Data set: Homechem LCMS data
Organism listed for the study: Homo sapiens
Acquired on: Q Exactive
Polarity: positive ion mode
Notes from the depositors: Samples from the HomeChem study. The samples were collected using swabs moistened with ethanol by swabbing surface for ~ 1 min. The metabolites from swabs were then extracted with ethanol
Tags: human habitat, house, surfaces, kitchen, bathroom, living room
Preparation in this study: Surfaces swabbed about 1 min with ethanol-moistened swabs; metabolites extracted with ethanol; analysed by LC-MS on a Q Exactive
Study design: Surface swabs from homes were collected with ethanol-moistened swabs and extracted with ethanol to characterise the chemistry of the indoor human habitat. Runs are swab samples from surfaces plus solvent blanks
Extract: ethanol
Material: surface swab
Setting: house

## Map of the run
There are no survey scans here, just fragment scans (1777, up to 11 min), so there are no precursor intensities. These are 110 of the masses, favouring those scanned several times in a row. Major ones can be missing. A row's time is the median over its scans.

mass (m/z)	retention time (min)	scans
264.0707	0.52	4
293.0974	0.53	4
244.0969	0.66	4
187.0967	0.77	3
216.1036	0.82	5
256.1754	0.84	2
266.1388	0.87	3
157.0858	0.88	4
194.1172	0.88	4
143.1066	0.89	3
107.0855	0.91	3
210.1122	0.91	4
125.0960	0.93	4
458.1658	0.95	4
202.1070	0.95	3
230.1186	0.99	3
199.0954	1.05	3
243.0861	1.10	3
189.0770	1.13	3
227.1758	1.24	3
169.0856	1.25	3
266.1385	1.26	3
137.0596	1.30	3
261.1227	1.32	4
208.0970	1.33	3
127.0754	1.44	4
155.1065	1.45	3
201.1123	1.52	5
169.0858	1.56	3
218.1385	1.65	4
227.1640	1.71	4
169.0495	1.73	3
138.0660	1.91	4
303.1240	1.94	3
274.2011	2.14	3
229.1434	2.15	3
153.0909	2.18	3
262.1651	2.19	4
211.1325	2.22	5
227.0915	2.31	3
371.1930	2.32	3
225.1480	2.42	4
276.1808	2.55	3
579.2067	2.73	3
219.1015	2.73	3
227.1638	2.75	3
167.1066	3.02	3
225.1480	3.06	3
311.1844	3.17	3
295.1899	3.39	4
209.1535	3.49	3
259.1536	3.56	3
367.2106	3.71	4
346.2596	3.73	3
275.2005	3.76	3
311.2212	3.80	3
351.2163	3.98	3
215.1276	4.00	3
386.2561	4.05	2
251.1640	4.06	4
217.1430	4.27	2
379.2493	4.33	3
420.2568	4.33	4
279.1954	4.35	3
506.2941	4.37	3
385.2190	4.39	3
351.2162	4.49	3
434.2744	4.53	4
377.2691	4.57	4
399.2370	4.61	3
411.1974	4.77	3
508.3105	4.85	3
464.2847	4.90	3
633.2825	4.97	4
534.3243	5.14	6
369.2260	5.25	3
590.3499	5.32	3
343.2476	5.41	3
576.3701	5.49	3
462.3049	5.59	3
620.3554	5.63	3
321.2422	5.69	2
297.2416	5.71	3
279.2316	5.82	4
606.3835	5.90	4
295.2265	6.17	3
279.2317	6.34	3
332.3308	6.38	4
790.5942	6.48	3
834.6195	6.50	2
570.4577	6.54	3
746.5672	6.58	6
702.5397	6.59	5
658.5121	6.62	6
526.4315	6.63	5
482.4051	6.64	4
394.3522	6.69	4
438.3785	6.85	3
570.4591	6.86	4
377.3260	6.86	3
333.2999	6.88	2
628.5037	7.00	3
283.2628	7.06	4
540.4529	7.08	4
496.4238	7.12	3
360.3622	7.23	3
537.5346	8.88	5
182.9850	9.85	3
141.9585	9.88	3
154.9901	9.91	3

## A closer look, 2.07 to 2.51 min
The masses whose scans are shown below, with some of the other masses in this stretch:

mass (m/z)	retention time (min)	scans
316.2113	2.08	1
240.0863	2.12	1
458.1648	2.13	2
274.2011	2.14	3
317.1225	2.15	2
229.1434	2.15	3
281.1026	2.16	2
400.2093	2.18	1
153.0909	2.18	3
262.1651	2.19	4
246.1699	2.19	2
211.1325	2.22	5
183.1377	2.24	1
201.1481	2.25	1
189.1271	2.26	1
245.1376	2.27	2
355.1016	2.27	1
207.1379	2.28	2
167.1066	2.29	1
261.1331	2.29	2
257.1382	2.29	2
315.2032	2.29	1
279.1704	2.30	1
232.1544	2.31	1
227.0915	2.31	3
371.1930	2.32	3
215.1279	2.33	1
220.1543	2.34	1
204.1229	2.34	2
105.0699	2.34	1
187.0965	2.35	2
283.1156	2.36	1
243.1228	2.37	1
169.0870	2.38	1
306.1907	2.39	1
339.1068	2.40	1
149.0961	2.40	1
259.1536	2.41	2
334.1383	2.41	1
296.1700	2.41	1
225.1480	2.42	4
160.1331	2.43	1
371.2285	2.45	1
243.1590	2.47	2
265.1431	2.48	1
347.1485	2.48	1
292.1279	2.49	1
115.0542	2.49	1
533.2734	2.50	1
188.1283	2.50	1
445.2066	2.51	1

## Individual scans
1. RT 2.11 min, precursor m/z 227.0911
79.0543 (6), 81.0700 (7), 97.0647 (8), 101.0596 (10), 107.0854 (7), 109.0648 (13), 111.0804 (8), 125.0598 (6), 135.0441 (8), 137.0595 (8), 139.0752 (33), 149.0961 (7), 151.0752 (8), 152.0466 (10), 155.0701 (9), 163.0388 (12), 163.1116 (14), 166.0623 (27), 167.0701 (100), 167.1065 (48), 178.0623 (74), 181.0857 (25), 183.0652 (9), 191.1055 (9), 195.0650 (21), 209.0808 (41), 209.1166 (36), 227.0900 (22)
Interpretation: Assigned ions: 209.0808 C11H13O4+, 195.0650 C10H11O4+, 181.0857 C10H13O3+, 167.0701 C9H11O3+, 139.0752 C8H11O2+, 109.0648 C7H9O+. The ion is C11H15O5+.

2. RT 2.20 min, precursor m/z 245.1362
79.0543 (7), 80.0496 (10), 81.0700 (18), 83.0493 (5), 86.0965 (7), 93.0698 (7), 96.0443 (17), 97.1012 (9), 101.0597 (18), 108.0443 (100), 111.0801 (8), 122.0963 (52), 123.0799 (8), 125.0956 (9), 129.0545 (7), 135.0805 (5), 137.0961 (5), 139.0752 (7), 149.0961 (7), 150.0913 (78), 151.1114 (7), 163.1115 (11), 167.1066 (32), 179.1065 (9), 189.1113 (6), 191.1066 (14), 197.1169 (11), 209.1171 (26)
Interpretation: Fragments with one fitting formula: 150.0913 C9H12NO+, 122.0963 C8H12N+, 108.0443 C6H6NO+, 96.0443 C5H6NO+, 81.0700 C6H9+. No formula scored well. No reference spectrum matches.

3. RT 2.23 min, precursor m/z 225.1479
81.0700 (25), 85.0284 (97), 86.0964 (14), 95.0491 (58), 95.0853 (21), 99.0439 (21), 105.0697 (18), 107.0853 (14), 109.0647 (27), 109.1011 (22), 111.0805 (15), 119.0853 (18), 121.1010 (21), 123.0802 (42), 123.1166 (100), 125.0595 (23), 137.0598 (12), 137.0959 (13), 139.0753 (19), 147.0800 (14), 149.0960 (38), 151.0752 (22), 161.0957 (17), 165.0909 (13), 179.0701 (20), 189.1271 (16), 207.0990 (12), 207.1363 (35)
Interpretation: Losses from the precursor: H2O to 207.1363, 2 H2O to 189.1271. Fragments with one fitting formula: 149.0960 C10H13O+, 123.1166 C9H15+, 123.0802 C8H11O+, 95.0491 C6H7O+, 85.0284 C4H5O2+. No formula scored well. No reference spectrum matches.

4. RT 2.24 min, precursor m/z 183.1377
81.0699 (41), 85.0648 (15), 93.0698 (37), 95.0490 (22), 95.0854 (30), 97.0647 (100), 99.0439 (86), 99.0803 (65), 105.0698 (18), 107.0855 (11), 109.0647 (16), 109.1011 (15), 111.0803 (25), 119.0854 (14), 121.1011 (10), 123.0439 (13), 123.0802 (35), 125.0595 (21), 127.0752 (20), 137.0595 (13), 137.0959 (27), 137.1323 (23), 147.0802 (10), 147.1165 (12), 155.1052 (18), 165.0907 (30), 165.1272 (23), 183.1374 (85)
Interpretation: Fragment formulas: 99.0439 C5H7O2+, 97.0647 C6H9O+. The ion is C11H19O2+.

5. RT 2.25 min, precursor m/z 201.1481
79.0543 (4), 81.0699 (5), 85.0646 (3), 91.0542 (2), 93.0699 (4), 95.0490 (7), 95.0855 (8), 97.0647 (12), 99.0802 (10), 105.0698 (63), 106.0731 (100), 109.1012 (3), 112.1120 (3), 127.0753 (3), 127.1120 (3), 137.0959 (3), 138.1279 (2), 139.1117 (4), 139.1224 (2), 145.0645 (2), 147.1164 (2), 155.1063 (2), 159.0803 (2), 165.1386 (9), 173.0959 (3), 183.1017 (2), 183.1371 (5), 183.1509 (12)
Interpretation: Assigned product ions: 105.0698 C8H9+, 99.0802 C6H11O+, 97.0647 C6H9O+, 95.0855 C7H11+. C11H21O3+; most likely C11H20O3 as [M+H]+. No structure assigned.

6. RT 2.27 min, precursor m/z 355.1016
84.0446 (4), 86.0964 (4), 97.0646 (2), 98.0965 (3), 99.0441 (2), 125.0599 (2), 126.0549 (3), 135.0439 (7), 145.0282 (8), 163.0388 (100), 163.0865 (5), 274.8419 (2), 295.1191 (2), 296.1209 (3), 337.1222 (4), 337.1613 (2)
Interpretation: Assigned ions: 163.0388 C9H7O3+, 145.0282 C9H5O2+, 135.0439 C8H7O2+. Likely Chlorogenic Acid, O=C(C=Cc1ccc(O)c(O)c1)OC1CC(O)(C(=O)O)CC(O)C1O (C16H18O9, [M+H]+). Likely class: Cinnamic acids and derivatives.
Structure candidates for C16H18O9 [M+H]+, most likely first: Chlorogenic Acid, O=C(C=Cc1ccc(O)c(O)c1)OC1CC(O)(C(=O)O)CC(O)C1O, p=0.83 | Cryptochlorogenic acid, O=C(C=Cc1ccc(O)c(O)c1)OC1C(O)CC(O)(C(=O)O)CC1O, p=0.04 | other, p=0.13

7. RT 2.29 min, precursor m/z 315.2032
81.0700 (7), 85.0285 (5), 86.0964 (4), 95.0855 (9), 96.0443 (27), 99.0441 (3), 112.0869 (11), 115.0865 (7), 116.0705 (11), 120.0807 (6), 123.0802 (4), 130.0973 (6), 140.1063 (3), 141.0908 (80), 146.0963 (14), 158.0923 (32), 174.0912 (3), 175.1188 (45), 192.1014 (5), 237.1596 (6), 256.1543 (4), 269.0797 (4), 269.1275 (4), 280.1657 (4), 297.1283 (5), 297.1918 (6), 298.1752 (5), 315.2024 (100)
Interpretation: Peaks explained: 175.1188 C6H15N4O2+, 141.0908 C8H13O2+. C14H27N4O4+; most likely C14H26N4O4 as [M+H]+. No structure assigned.

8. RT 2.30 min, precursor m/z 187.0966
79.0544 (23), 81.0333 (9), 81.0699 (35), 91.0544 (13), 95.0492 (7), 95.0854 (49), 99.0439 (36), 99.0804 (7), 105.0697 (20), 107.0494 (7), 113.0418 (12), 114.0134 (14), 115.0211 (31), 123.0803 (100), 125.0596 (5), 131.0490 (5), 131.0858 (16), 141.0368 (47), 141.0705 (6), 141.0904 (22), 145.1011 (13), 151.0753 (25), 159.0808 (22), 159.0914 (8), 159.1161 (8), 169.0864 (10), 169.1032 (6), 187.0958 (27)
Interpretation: Losses from the precursor: H2O to 169.0864, 2 H2O to 151.0753, CH2O2 to 141.0904, CH2O2 + H2O to 123.0803. Assigned product ions: 151.0753 C9H11O2+, 123.0803 C8H11O+, 99.0439 C5H7O2+, 95.0854 C7H11+, 81.0699 C6H9+, 79.0544 C6H7+. C9H15O4+; most likely C9H14O4 as [M+H]+. No structure assigned.

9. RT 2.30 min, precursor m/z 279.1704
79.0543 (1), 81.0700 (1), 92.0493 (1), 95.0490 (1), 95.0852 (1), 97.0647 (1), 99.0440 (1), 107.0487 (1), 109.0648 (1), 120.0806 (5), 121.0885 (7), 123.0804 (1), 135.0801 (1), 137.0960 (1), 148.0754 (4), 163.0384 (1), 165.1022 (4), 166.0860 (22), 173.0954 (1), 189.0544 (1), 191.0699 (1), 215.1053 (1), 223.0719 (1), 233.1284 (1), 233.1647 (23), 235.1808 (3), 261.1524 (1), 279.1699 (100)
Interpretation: Fragment formulas: 233.1647 C14H21N2O+, 166.0860 C9H12NO2+, 148.0754 C9H10NO+, 120.0806 C8H10N+. C15H23N2O3+; most likely C15H22N2O3 as [M+H]+. No structure assigned. Likely class: Carboxylic acids and derivatives.

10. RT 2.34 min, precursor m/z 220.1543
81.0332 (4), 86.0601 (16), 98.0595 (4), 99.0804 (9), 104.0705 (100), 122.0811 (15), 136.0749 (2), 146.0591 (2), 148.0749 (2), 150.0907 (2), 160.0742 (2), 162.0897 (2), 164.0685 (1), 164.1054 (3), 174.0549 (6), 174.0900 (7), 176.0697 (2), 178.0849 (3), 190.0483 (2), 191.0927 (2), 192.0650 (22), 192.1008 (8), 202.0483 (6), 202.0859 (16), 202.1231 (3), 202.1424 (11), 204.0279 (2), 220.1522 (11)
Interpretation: Best ion formula, uncertain: C10H22NO4+. The call may need more than this one scan.
Structure candidates for C10H21NO4 [M+H]+, most likely first: N-[1,3-dihydroxy-2-(hydroxymethyl)propan-2-yl]hexanamide, CCCCCC(=O)NC(CO)(CO)CO, p=0.07 | [bis(2-hydroxyethyl)amino] hexanoate, CCCCCC(=O)ON(CCO)CCO, p=0.03 | other, p=0.90

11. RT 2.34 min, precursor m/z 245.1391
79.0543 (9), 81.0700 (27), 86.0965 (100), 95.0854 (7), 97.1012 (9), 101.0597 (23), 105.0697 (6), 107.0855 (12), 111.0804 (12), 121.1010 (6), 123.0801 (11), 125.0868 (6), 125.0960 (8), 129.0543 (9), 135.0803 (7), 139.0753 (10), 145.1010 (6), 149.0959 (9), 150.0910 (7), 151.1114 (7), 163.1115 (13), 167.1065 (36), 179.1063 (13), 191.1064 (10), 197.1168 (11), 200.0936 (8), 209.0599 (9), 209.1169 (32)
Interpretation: Losses from the precursor: 2 H2O to 209.1169. Fragments with one fitting formula: 111.0804 C7H11O+, 107.0855 C8H11+, 101.0597 C5H9O2+, 86.0965 C5H12N+, 81.0700 C6H9+. Possible markers: 86.0965 (leucine or isoleucine immonium). No formula scored well. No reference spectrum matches.

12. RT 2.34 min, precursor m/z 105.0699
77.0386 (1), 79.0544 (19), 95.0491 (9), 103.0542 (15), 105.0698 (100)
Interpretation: The ion is C8H9+.

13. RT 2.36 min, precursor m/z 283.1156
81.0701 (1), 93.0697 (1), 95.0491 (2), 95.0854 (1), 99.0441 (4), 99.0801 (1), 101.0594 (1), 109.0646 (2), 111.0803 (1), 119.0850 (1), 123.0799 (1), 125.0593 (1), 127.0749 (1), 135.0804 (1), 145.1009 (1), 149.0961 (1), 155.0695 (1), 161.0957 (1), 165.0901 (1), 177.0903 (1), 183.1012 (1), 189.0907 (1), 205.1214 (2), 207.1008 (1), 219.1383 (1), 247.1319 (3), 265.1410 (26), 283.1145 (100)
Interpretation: The ion is C12H20NaO6+. This scan alone may not settle the call.

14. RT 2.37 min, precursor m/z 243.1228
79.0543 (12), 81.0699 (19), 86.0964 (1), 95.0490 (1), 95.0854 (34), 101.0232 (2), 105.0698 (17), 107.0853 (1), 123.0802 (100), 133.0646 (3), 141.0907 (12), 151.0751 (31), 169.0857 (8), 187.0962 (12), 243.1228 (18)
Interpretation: Fragment formulas: 123.0802 C8H11O+, 95.0854 C7H11+. The ion is C12H19O5+.

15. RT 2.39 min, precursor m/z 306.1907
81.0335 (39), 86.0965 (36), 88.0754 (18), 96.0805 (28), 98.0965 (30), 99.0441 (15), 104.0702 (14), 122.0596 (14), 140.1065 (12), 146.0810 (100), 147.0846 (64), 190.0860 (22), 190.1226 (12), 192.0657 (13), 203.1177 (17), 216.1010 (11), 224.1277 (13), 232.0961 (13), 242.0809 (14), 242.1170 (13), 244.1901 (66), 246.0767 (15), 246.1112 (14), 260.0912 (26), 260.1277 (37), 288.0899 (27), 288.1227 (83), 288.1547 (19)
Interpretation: Fragment formulas: 244.1901 C13H26NO3+, 146.0810 C6H12NO3+, 86.0965 C5H12N+, 81.0335 C5H5O+. Tentatively amiprilose, CN(C)CCCOC1C(C(O)CO)OC2OC(C)(C)OC21 or a related isomer (C14H27NO6, [M+H]+).

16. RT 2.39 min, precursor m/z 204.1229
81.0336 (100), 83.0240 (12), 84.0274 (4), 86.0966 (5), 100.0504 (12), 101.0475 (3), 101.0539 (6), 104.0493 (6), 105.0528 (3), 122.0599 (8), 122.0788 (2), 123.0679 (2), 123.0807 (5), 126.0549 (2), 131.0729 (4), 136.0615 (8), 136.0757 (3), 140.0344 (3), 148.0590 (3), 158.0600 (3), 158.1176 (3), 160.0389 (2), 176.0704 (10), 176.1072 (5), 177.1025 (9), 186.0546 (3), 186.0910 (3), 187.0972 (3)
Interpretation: Comes out with scan 8, and together they fit one molecule, C9H14O4, as [M+H]+ there and [M+NH4]+ here. So this ion is probably C9H18NO4+.

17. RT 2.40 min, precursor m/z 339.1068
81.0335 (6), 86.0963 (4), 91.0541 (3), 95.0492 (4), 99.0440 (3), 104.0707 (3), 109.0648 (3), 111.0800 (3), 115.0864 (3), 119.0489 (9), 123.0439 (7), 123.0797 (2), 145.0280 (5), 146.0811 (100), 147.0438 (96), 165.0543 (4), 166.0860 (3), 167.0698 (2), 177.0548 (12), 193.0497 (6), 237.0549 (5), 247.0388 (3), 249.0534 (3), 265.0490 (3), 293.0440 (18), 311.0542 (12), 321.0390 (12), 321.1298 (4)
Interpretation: Losses from the precursor: C6H10O5 to 177.0548. C16H19O8+; most likely C16H18O8 as [M+H]+. No structure assigned.

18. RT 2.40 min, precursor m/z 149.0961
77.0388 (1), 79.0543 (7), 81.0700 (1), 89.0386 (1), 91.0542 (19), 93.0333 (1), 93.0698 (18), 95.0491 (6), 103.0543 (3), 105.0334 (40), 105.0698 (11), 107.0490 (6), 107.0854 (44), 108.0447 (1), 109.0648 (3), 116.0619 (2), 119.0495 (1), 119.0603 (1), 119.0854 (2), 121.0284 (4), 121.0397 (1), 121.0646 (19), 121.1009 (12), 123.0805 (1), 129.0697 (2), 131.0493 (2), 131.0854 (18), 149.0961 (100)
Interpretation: Assigned product ions: 121.0646 C8H9O+, 107.0854 C8H11+, 105.0334 C7H5O+, 91.0542 C7H7+. The ion is C10H13O+.

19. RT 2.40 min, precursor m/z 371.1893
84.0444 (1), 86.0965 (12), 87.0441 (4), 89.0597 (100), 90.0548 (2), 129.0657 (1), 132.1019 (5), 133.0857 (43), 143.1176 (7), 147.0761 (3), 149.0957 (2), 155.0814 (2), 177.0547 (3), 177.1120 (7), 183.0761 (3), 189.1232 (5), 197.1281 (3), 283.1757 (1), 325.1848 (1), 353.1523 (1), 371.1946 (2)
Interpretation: Fragments with one fitting formula: 143.1176 C7H15N2O+, 133.0857 C6H13O3+, 132.1019 C6H14NO2+, 89.0597 C4H9O2+, 86.0965 C5H12N+. Possible markers: 133.0857 (polyethylene glycol unit), 89.0597 (polyethylene glycol unit). No formula scored well. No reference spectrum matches.

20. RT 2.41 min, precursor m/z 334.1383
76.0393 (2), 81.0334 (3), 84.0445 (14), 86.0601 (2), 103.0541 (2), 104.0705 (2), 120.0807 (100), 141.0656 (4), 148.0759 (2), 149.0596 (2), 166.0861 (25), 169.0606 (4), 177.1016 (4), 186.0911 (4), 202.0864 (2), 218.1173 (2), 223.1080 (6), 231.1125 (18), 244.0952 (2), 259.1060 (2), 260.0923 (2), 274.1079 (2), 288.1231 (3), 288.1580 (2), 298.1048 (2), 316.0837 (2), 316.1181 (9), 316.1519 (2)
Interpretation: Peaks explained: 231.1125 C13H15N2O2+, 166.0861 C9H12NO2+, 120.0807 C8H10N+. The ion is C16H20N3O5+.

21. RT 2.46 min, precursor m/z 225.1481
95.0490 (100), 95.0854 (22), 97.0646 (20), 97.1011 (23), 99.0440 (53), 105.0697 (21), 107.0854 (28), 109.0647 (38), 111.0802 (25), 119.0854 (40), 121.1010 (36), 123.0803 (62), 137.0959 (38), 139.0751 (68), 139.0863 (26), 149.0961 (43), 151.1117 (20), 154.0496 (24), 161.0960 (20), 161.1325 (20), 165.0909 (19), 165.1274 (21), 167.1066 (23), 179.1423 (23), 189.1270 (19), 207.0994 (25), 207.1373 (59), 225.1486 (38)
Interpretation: Losses from the precursor: H2O to 207.1373, CH2O2 to 179.1423, C2H4O2 to 165.1274, CH2O2 + H2O to 161.1325. Fragments with one fitting formula: 149.0961 C10H13O+, 123.0803 C8H11O+, 119.0854 C9H11+, 99.0440 C5H7O2+, 95.0490 C6H7O+. No formula scored well. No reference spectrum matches.

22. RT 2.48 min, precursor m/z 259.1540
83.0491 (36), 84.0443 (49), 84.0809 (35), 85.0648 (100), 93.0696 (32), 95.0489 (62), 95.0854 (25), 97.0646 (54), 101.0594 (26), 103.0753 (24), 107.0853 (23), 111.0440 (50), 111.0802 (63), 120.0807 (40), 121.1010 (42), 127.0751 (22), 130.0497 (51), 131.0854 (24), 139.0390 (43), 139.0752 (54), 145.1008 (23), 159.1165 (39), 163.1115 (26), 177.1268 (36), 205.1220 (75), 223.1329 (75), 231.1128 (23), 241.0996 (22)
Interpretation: Losses from the precursor: 2 H2O to 223.1329, 3 H2O to 205.1220. Fragments with one fitting formula: 111.0802 C7H11O+, 111.0440 C6H7O2+, 97.0646 C6H9O+, 95.0489 C6H7O+, 85.0648 C5H9O+. No formula scored well. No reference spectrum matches.

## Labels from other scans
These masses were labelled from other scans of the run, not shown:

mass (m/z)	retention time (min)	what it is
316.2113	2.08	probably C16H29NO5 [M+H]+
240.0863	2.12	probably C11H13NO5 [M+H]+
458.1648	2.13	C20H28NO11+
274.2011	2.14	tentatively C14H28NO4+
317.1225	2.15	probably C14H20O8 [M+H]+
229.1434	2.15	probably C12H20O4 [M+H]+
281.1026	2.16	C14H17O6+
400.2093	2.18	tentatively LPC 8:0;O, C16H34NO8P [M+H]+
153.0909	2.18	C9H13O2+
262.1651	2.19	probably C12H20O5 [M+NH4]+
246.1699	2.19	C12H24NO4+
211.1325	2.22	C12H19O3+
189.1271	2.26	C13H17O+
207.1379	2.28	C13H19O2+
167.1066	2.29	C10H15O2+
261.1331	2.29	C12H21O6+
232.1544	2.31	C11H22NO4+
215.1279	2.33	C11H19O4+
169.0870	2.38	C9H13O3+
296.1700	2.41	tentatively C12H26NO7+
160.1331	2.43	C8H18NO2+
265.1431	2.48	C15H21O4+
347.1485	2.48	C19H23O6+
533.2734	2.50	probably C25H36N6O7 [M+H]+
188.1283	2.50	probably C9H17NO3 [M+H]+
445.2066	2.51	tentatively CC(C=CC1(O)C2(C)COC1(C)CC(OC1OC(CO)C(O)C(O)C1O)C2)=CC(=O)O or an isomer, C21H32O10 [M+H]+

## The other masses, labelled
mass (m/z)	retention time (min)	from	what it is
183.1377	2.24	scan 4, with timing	probably [M+H-H2O]+ of the molecule that gives 201.1481 (C11H20O3)
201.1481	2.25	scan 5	probably C11H20O3 [M+H]+
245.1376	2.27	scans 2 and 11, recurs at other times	not assigned (perhaps background, or a peak's tail)
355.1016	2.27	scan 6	likely Chlorogenic Acid, C16H18O9 [M+H]+
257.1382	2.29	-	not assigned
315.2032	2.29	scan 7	probably C14H26N4O4 [M+H]+
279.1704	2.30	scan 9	probably C15H22N2O3 [M+H]+
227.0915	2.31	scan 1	C11H15O5+
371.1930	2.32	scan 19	not assigned
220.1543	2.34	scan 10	tentatively C10H22NO4+
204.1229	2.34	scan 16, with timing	probably [M+NH4]+ of the molecule that gives 187.0965 (C9H14O4)
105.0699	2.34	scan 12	probably C8H9+
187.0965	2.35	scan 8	probably C9H14O4 [M+H]+
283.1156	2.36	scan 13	probably C12H20NaO6+
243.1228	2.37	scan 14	C12H19O5+
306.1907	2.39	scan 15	tentatively amiprilose or an isomer, C14H27NO6 [M+H]+
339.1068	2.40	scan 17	probably C16H18O8 [M+H]+
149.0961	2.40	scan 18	C10H13O+
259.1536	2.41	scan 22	not assigned
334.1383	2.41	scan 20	C16H20N3O5+
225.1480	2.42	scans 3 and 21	not assigned
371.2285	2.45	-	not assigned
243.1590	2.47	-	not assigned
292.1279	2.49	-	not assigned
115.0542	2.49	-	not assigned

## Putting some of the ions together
- At 2.25 min, 2 masses probably come from one molecule, C11H20O3: 201.1481 [M+H]+ and 183.1377 [M+H-H2O]+.
- At 2.35 min, 2 masses probably come from one molecule, C9H14O4: 187.0965 [M+H]+ and 204.1229 [M+NH4]+.